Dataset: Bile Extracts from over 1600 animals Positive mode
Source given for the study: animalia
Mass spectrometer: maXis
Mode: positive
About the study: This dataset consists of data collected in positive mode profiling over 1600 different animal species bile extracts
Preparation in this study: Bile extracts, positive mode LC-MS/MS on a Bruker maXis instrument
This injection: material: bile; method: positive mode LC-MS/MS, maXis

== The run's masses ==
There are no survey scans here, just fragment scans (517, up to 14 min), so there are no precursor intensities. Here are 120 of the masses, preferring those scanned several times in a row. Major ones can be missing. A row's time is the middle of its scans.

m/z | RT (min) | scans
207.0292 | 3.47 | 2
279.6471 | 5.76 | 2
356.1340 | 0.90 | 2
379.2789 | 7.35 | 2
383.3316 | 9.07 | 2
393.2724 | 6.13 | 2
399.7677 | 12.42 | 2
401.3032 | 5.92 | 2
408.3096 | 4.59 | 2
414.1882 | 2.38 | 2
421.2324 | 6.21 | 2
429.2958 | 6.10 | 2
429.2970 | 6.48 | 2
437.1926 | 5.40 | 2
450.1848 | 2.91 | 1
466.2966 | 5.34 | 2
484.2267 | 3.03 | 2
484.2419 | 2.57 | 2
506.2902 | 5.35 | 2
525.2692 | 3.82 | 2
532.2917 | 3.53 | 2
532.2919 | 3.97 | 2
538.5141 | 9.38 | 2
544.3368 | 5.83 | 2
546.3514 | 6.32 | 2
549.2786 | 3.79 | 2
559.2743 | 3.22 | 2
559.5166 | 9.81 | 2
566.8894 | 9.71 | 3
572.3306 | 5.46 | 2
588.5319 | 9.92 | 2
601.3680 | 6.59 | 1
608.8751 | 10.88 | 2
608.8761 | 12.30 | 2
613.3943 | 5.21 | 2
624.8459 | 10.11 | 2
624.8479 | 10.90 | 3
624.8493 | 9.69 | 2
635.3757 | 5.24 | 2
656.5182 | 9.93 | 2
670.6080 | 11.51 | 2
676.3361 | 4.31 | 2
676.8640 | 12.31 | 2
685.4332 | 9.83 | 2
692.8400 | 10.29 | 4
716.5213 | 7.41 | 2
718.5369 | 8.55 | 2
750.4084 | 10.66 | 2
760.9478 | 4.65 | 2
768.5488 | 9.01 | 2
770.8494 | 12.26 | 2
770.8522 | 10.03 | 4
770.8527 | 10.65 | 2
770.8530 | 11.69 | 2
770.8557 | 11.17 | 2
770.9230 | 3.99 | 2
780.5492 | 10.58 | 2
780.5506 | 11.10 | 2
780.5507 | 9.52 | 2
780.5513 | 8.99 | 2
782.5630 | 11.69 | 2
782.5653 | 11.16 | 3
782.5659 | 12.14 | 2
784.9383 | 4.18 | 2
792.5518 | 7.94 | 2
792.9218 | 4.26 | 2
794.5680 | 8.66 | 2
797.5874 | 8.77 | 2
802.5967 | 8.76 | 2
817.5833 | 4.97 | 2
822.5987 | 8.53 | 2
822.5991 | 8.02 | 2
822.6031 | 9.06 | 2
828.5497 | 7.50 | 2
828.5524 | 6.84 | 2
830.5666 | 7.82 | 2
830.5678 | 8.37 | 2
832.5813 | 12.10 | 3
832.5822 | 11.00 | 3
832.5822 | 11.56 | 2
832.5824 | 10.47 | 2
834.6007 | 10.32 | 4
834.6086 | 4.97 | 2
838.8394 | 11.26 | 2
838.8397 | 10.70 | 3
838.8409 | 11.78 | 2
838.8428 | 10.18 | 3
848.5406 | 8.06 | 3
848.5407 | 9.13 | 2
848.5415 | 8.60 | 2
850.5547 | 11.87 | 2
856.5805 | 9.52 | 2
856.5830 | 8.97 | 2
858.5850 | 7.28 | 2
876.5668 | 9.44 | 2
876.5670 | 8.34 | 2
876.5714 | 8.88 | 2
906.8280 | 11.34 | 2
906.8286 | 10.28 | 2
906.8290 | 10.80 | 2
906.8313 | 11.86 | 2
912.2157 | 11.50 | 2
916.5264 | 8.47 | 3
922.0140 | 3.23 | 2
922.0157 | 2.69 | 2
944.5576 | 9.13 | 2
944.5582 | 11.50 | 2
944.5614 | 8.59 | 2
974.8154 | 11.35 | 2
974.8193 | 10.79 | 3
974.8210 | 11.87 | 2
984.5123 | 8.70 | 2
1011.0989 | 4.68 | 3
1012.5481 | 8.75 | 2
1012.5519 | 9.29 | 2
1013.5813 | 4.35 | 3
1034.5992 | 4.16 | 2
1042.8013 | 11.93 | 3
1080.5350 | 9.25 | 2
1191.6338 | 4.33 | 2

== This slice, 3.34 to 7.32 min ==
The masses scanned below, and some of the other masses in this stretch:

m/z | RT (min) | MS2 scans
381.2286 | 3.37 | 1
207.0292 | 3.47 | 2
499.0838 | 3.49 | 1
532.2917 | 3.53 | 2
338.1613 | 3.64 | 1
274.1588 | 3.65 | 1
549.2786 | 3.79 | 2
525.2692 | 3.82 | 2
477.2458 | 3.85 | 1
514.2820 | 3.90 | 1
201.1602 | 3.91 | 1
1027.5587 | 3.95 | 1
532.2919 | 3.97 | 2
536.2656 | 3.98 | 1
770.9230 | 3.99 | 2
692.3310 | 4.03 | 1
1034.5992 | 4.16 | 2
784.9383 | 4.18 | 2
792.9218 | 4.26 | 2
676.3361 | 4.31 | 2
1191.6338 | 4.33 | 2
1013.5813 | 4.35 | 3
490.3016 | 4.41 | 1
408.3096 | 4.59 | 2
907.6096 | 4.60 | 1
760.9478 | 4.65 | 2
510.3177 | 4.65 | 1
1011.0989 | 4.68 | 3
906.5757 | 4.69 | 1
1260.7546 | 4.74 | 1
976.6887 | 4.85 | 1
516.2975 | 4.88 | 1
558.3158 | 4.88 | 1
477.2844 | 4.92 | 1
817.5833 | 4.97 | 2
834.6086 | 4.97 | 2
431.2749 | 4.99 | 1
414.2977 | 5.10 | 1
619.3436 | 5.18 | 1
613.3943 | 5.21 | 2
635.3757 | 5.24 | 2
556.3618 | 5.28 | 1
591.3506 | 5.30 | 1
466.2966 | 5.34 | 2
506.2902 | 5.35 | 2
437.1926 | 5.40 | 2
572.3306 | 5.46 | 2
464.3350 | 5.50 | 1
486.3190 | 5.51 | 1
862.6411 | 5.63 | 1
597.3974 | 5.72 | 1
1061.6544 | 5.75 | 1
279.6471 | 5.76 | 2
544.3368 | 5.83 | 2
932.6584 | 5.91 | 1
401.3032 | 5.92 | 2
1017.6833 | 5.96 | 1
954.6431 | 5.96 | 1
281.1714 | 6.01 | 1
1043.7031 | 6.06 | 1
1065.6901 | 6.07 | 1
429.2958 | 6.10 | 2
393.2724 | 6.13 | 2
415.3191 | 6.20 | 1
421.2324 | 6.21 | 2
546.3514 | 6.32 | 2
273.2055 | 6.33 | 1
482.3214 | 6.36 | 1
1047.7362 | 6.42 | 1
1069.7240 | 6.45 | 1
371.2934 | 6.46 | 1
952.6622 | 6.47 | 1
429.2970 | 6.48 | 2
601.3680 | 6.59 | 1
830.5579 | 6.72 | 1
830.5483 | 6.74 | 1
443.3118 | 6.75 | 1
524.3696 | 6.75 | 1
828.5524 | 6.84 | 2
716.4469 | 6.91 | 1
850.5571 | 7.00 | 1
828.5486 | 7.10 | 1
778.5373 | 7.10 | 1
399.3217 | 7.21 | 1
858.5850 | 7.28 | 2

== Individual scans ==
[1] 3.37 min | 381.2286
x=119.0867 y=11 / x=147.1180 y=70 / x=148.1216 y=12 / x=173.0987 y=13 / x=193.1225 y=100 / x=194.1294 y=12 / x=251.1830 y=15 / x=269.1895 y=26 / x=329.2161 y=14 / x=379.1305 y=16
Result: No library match. No formula scored well. Low-mass fragments fit 147.1180 C11H15+, 119.0867 C9H11+.

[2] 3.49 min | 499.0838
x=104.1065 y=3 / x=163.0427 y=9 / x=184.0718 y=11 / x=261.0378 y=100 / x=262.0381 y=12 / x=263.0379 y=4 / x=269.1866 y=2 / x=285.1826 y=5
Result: C22H20NaO12+; most likely C11H10O6 as [2M+Na]+. No structure assigned. This ion alone may not settle the call. (p = 0.76).
Assigned peaks: 261.0378 C11H10NaO6+

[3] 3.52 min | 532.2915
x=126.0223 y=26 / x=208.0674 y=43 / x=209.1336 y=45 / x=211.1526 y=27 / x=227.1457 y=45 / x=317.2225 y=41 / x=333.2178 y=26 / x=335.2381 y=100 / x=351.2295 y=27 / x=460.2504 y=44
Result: C26H46NO8S+; most likely C26H45NO8S as [M+H]+. No structure assigned. (p = 0.92). Class: Steroids and steroid derivatives.
Structure candidates for C26H45NO8S [M+H]+, most likely first: CC(CCC(=O)NCCS(=O)(=O)O)C1CCC2(O)C3C(O)CC4CC(O)CC(O)C4(C)C3CCC12C (0.04); CC(CCC(=O)NCCS(=O)(=O)O)C1CCC2C3C(O)C(O)C4CC(O)CCC4(C)C3CC(O)C12C (in silico) (0.03); CC(CCC(=O)NCCS(=O)(=O)O)C1CCC2C3C(O)CC4CC(O)CC(O)C4(C)C3CC(O)C12C (in silico) (0.03); other (0.90)
Assigned peaks: 460.2504 C26H38NO4S+; 335.2381 C24H31O+; 227.1457 C13H23OS+; 211.1526 C13H23S+; 209.1336 C16H17+; 126.0223 C2H8NO3S+

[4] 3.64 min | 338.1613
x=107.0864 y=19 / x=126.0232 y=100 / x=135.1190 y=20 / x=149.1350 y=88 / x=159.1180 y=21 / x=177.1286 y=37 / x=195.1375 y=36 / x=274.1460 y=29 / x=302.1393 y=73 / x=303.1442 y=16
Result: Best ion formula, uncertain: C14H28NO6S+. (p = 0.54).
Assigned peaks: 274.1460 C13H24NO3S+ (CH2O2 + H2O lost); 195.1375 C12H19O2+; 177.1286 C12H17O+; 159.1180 C12H15+; 126.0232 C2H8NO3S+; 107.0864 C8H11+

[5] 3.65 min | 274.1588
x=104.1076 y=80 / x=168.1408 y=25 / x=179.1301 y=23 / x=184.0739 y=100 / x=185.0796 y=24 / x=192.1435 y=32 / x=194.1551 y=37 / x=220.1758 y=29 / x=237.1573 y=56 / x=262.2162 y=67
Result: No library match. No formula scored well. Low-mass fragments fit 104.1076 C5H14NO+. Commonly read as 104.1076 (choline), though other structures fit.

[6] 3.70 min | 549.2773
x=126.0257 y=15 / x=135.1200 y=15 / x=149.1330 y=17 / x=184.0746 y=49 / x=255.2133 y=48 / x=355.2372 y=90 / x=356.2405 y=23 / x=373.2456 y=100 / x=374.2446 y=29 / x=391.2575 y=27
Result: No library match. No formula scored well. Losses from the precursor: C6H8O6 to 373.2456. Low-mass fragments fit 149.1330 C11H17+.

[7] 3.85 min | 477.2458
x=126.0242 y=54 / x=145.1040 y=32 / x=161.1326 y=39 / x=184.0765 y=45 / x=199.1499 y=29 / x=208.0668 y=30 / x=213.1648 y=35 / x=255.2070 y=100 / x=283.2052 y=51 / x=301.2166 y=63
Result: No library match. No formula scored well. Losses from the precursor: C6H8O6 to 301.2166. Low-mass fragments fit 161.1326 C12H17+.

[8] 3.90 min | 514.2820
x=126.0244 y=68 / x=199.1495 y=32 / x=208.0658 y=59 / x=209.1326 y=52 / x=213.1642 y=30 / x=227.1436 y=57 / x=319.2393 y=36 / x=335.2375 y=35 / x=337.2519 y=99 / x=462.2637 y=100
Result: Ion formula C26H44NO7S+; adduct and structure open. (p = 0.97). Class: Steroids and steroid derivatives.
Assigned peaks: 337.2519 C24H33O+; 335.2375 C24H31O+; 227.1436 C16H19O+; 213.1642 C16H21+; 209.1326 C16H17+; 199.1495 C15H19+

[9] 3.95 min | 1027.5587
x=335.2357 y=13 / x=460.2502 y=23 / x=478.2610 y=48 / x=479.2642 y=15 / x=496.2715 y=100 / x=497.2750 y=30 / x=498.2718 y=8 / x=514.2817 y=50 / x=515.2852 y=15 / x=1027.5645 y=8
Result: Ion formula C52H87N2O14S2+; adduct and structure open. (p = 0.99) Class: Steroids and steroid derivatives.

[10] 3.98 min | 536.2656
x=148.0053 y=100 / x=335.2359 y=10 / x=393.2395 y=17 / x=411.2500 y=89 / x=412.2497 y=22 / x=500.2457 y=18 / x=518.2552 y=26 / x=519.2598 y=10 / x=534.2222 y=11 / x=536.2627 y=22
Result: [M+Na]+ of C26H43NO7S; a weak lead is CC(CCC(=O)NCCS(=O)(=O)O)C1CCC2C3C(O)CC4CC(O)CCC4(C)C3CC(=O)C12C or something close to it. (p = 0.61). Class: Steroids and steroid derivatives.
Assigned peaks: 536.2627 C26H43NNaO7S+ precursor; 518.2552 C26H41NNaO6S+ (H2O lost); 411.2500 C24H36NaO4+ (C2H7NO3S lost); 148.0053 C2H7NNaO3S+

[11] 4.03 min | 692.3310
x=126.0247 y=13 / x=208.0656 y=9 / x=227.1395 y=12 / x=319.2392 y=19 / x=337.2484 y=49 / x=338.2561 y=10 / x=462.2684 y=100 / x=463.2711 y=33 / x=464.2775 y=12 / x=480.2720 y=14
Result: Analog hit: Cholic acid glucuronide | CC(CCC(=O)O)C1CCC2C3C(O)CC4CC(OC5OC(C(=O)O)C(O)C(O)C5O)CCC4(C)C3CC(O)C12C | [M+H]+ | delta +107.0041 | +C2H5NO2S. So [M+H]+ of C32H53NO13S. The formula is firmer than the structure.
Assigned peaks: 338.2561 C16H36NO6+

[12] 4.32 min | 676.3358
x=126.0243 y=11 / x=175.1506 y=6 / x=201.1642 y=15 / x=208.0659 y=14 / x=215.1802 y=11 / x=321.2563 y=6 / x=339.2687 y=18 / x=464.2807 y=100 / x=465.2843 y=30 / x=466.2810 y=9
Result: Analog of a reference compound (CC(CCC(=O)O)C1CCC2C3CCC4CC(OC5OC(C(=O)O)C(O)C(O)C5O)CCC4(C)C3CC(O)C12C); mass difference +107.0041, +C2H5NO2S. Likely C32H53NO12S, observed as [M+H]+. Likely change: taurine added as an amide. The formula is firmer than the structure.
Assigned peaks: 339.2687 C24H35O+; 321.2563 C24H33+; 215.1802 C16H23+; 201.1642 C15H21+; 175.1506 C10H23S+

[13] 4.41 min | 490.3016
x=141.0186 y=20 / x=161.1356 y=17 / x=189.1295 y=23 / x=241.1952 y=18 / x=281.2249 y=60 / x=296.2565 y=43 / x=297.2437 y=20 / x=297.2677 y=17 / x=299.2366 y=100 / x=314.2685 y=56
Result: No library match. No formula scored well. Losses from the precursor: C6H8O6 to 314.2685.

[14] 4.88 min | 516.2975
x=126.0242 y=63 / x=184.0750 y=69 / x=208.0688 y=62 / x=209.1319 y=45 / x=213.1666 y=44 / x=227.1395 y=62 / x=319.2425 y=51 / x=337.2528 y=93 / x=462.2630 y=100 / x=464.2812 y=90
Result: C26H45NO7S, [M+H]+: Taurocholic acid or an isomer (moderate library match). C12CC(O)CCC1(C)C1CC(O)C3(C)C(C(C)CCC(=O)NCCS(=O)(=O)O)CCC3C1C(O)C2 Alternative with the same formula: CC(CCC(=O)NCCS(=O)(=O)O)C1C(O)CC2C3C(O)CC4CC(O)CCC4(C)C3CCC21C. Compound class: Lipids and lipid-like molecules > Steroids and steroid derivatives.
Assigned peaks: 337.2528 C24H33O+; 319.2425 C24H31+; 213.1666 C13H25S+; 209.1319 C16H17+

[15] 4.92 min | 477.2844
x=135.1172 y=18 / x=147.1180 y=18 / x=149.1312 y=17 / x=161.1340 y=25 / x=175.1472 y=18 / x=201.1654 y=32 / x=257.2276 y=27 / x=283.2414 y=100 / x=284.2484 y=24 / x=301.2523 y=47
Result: Best ion formula, uncertain: C27H41O7+. (p = 0.72).
Assigned peaks: 301.2523 C21H33O+ (C6H8O6 lost); 284.2484 C21H32+•; 283.2414 C21H31+ (C6H10O7 lost); 257.2276 C19H29+; 201.1654 C15H21+; 175.1472 C13H19+; 161.1340 C12H17+; 147.1180 C11H15+; 135.1172 C10H15+

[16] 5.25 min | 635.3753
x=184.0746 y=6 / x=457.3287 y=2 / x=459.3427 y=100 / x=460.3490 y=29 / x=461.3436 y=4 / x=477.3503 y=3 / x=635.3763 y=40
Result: C33H56NaO10+; most likely C33H56O10 as [M+Na]+. No structure assigned. (p = 0.93). Class: Steroids and steroid derivatives.
Structure candidates for C33H56O10 [M+Na]+, most likely first: cholestane-3,7,12,25-tetrol-3-glucuronide, CC(CCCC(C)(C)O)C1CCC2C3C(O)CC4CC(OC5OC(C(=O)O)C(O)C(O)C5O)CCC4(C)C3CC(O)C12C (0.18); CC(C)CC(CC(C)C1CCC2C3C(O)CC4CC(O)CCC4(C)C3CC(O)C12C)OC1OC(C(=O)O)C(O)C(O)C1O (0.03); other (0.79)
Assigned peaks: 635.3763 C33H56NaO10+ precursor; 461.3436 C32H45O2+; 459.3427 C27H48NaO4+ (C6H8O6 lost)

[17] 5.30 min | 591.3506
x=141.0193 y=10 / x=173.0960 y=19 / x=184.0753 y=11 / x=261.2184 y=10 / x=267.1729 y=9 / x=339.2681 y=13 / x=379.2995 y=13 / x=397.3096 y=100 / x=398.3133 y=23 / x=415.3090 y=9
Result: Ion formula C33H51O9+; adduct and structure open. (p = 0.90).
Assigned peaks: 415.3090 C23H43O6+ (C10H8O3 lost); 397.3096 C27H41O2+ (C6H10O7 lost); 379.2995 C27H39O+; 339.2681 C24H35O+; 267.1729 C19H23O+; 173.0960 C12H13O+; 141.0193 C6H5O4+

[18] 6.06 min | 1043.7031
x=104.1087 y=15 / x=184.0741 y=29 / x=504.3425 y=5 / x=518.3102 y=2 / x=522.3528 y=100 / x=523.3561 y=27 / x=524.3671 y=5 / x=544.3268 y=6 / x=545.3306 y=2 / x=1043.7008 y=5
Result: Ion formula C52H105N2O14P2+; adduct and structure open. Some main peaks are unassigned, so the spectrum may be mixed.

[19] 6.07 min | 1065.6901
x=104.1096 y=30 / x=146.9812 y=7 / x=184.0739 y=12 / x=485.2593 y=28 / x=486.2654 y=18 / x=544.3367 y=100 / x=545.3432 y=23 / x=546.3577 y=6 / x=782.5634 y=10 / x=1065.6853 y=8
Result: Ion formula C52H104N2NaO14P2+; adduct and structure open. Some main peaks are unassigned, so the spectrum may be mixed.

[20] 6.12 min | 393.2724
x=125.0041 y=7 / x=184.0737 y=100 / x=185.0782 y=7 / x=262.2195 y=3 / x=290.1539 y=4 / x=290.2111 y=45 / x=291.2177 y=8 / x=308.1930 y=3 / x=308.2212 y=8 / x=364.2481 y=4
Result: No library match. Tentative formulas, best first: C22H37N2O4+ 0.17.

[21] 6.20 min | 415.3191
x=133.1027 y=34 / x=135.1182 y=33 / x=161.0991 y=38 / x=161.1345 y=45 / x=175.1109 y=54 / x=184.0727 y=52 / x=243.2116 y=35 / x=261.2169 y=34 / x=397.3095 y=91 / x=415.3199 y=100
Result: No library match. No formula scored well. Losses from the precursor: H2O to 397.3095. Low-mass fragments fit 135.1182 C10H15+.

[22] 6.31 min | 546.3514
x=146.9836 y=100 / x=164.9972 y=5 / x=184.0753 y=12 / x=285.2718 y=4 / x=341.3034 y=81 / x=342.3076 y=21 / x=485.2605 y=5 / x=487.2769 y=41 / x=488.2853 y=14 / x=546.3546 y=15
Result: Likely the lipid LPC 18:0 (C26H54NO7P, [M+Na]+). (p = 0.75).
Assigned peaks: 546.3546 C26H54NNaO7P+ precursor; 487.2769 C23H45NaO7P+ (C3H9N lost); 341.3034 C21H41O3+; 146.9836 C4H4O4P+

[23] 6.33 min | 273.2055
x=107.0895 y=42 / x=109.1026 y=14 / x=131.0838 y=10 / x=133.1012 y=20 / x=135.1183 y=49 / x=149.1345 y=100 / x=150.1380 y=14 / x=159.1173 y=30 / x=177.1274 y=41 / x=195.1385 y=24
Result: C15H29O4+; most likely C15H28O4 as [M+H]+. No structure assigned.

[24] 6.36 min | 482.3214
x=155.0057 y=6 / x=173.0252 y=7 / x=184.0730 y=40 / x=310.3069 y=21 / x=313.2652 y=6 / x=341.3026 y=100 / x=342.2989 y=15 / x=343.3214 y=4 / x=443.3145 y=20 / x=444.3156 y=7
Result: Best ion formula, uncertain: C23H49NO7P+. This ion alone may not settle the call.

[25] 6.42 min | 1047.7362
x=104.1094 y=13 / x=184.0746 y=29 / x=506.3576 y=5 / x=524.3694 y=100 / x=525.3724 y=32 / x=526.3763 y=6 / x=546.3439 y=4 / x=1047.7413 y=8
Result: Ion formula C52H109N2O14P2+; adduct and structure open. Some main peaks are unassigned, so the spectrum may be mixed.

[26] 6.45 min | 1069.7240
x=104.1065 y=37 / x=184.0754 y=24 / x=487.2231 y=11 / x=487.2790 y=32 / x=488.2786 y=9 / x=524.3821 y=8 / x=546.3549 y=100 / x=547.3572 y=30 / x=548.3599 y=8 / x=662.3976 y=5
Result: Ion formula C52H108N2NaO14P2+; adduct and structure open. Some main peaks are unassigned, so the spectrum may be mixed.

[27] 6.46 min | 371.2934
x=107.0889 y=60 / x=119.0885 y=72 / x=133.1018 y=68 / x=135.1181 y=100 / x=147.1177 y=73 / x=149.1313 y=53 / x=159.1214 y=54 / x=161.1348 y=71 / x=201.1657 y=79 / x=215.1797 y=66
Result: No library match. Tentative formulas, best first: C25H39O2+ 0.65. Under C25H39O2+: fragments: 215.1797 C16H23+, 201.1657 C15H21+, 147.1177 C11H15+, 135.1181 C10H15+, 133.1018 C10H13+.

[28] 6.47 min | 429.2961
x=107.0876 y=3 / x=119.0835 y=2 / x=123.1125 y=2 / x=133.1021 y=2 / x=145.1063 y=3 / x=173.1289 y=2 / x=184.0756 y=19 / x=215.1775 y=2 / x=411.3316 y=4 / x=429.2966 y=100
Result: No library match. No formula scored well. Low-mass fragments fit 133.1021 C10H13+.

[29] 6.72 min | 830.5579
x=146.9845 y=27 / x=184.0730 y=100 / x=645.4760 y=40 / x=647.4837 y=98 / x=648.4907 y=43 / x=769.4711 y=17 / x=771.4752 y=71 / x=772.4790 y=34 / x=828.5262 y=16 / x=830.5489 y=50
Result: Best ion formula, uncertain: C42H82NNaO11P+. (p = 0.81).
Assigned peaks: 830.5489 C42H82NNaO11P+ precursor; 771.4752 C39H73NaO11P+ (C3H9N lost); 146.9845 C4H4O4P+

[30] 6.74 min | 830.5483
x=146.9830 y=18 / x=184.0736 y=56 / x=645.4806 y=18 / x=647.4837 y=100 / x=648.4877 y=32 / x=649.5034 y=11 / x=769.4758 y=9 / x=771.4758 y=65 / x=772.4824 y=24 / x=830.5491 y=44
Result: Likely the lipid PC 34:1;O3 (C42H82NO11P, [M+Na]+). (p = 0.78).
Assigned peaks: 830.5491 C42H82NNaO11P+ precursor; 771.4758 C39H73NaO11P+ (C3H9N lost); 146.9830 C2H5NaO4P+

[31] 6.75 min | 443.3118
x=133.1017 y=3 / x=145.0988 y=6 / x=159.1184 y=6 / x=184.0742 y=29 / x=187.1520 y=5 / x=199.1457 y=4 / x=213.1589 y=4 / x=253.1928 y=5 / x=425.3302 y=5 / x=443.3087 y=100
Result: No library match. No formula scored well. Low-mass fragments fit 133.1017 C10H13+.

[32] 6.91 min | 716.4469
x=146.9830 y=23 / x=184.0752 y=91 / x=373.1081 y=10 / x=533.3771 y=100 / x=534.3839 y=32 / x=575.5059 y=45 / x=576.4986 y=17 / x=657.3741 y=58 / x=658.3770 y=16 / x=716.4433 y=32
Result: Best ion formula, uncertain: C35H68NNaO10P+. (p = 0.55).
Assigned peaks: 716.4433 C35H68NNaO10P+ precursor; 657.3741 C32H59NaO10P+ (C3H9N lost); 576.4986 C34H67NNaO4+ (CHO6P lost); 146.9830 C2H5NaO4P+

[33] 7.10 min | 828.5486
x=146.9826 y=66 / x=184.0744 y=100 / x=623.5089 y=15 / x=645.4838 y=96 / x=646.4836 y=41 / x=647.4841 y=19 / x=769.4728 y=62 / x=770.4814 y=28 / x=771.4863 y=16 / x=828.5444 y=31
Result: Ion formula C46H80NNaO8P+; adduct and structure open. (p = 0.98). Class: Glycerophospholipids.
Assigned peaks: 828.5444 C46H80NNaO8P+ precursor; 771.4863 C42H71NNaO8P+•; 770.4814 C43H72NaO8P+•; 146.9826 C2H5NaO4P+

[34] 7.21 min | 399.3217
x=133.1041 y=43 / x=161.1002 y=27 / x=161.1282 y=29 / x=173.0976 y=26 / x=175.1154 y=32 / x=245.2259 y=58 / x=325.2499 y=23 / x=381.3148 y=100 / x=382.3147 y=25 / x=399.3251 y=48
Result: Best ion formula, uncertain: C27H43O2+. This scan alone may not settle the call. Some main peaks are unassigned, so the spectrum may be mixed.

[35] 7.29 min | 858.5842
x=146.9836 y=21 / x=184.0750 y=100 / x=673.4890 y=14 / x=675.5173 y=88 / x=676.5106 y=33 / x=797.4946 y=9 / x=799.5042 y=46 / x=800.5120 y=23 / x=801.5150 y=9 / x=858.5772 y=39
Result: C46H85NO11P+; most likely C46H84NO11P as [M+H]+. No structure assigned. This scan alone may not settle the call. (p = 0.74).
Assigned peaks: 858.5772 C46H85NO11P+ precursor; 800.5120 C42H75NO11P+ (C4H10 lost); 676.5106 C40H71NO5P+ (C6H14O6 lost); 146.9836 C4H4O4P+

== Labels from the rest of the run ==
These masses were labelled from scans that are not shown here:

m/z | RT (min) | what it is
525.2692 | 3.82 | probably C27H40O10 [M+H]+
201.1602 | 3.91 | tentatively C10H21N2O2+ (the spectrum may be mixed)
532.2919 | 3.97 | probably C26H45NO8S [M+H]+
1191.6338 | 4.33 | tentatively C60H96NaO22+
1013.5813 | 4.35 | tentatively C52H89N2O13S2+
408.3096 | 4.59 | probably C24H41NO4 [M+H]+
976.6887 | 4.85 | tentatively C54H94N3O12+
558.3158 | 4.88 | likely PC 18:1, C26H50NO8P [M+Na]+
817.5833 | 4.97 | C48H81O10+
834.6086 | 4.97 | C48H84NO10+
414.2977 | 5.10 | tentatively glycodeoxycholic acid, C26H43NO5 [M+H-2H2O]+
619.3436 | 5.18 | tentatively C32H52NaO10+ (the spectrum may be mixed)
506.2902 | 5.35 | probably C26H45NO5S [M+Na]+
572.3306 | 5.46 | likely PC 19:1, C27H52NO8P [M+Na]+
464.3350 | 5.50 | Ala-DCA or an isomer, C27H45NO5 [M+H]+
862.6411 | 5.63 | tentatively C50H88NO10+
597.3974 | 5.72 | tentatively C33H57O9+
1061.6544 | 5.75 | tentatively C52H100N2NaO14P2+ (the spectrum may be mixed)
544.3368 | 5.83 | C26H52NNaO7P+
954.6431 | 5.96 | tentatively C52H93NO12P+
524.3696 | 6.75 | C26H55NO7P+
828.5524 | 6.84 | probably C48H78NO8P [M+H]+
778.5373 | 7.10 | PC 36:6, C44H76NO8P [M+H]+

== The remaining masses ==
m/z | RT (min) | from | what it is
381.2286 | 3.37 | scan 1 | not assigned
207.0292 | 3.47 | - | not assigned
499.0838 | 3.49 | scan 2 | probably C11H10O6 [2M+Na]+
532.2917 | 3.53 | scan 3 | probably C26H45NO8S [M+H]+
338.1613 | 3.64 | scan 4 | tentatively C14H28NO6S+
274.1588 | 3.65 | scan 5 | not assigned
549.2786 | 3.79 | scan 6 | not assigned
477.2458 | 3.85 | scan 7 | not assigned
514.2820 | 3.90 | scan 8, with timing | probably [M+H-H2O]+ of the molecule that gives 532.2919 (C26H45NO8S)
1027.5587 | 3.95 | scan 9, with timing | probably [2M+H]+ of the molecule that gives 536.2656 (C26H43NO7S)
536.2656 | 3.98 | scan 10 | tentatively CC(CCC(=O)NCCS(=O)(=O)O)C1CCC2C3C(O)CC4CC(O)CCC4(C)C3CC(=O)C12C or an isomer, C26H43NO7S [M+Na]+
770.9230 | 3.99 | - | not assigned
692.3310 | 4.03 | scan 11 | probably C32H53NO13S [M+H]+
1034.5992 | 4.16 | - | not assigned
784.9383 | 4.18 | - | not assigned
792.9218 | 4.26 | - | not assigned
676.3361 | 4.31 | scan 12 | probably C32H53NO12S [M+H]+
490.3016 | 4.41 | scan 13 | not assigned
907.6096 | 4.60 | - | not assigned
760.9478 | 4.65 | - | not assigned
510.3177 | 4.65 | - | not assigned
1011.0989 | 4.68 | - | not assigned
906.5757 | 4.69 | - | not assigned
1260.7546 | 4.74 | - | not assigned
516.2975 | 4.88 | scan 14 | tentatively Taurocholic acid or an isomer, C26H45NO7S [M+H]+
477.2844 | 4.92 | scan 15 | tentatively C27H41O7+
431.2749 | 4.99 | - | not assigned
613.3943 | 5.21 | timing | probably [M+H]+ of the molecule that gives 635.3757 (C33H56O10)
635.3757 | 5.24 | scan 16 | probably C33H56O10 [M+Na]+
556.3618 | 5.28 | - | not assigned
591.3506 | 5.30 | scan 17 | C33H51O9+
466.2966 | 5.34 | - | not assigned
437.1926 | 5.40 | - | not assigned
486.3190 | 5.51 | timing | probably [M+Na]+ of the molecule that gives 464.3350 (Ala-DCA or an isomer)
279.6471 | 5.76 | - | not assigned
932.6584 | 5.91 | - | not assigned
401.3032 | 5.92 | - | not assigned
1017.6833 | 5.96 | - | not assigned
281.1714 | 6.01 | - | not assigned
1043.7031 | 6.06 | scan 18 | probably C52H105N2O14P2+ (the spectrum may be mixed)
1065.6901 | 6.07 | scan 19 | probably C52H104N2NaO14P2+ (the spectrum may be mixed)
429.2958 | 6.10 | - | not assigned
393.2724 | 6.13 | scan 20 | not assigned
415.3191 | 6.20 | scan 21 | not assigned
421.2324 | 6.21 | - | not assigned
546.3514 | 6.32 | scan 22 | likely LPC 18:0, C26H54NO7P [M+Na]+
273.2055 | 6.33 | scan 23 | probably C15H28O4 [M+H]+
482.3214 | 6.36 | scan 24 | tentatively C23H49NO7P+
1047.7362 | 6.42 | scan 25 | probably C52H109N2O14P2+ (the spectrum may be mixed)
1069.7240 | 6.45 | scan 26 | probably C52H108N2NaO14P2+ (the spectrum may be mixed)
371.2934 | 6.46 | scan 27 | not assigned
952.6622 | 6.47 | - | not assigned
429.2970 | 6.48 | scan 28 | not assigned
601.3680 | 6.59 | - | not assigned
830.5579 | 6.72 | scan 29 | tentatively C42H82NNaO11P+
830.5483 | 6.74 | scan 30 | likely PC 34:1;O3, C42H82NO11P [M+Na]+
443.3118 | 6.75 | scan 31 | not assigned
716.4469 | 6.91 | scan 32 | tentatively C35H68NNaO10P+
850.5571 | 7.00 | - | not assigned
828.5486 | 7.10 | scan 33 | C46H80NNaO8P+
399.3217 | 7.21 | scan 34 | tentatively C27H43O2+ (the spectrum may be mixed)
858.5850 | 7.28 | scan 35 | probably C46H84NO11P [M+H]+

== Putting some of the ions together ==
- At 3.97 min, 2 masses probably come from one molecule, C26H45NO8S: 532.2919 [M+H]+ and 514.2820 [M+H-H2O]+.
- At 3.98 min, 2 masses probably come from one molecule, tentatively CC(CCC(=O)NCCS(=O)(=O)O)C1CCC2C3C(O)CC4CC(O)CCC4(C)C3CC(=O)C12C or an isomer (C26H43NO7S): 536.2656 [M+Na]+ and 1027.5587 [2M+H]+.
- At 5.24 min, 2 masses probably come from one molecule, C33H56O10: 635.3757 [M+Na]+ and 613.3943 [M+H]+.
- At 5.50 min, 2 masses probably come from one molecule, Ala-DCA or an isomer (C27H45NO5): 464.3350 [M+H]+ and 486.3190 [M+Na]+.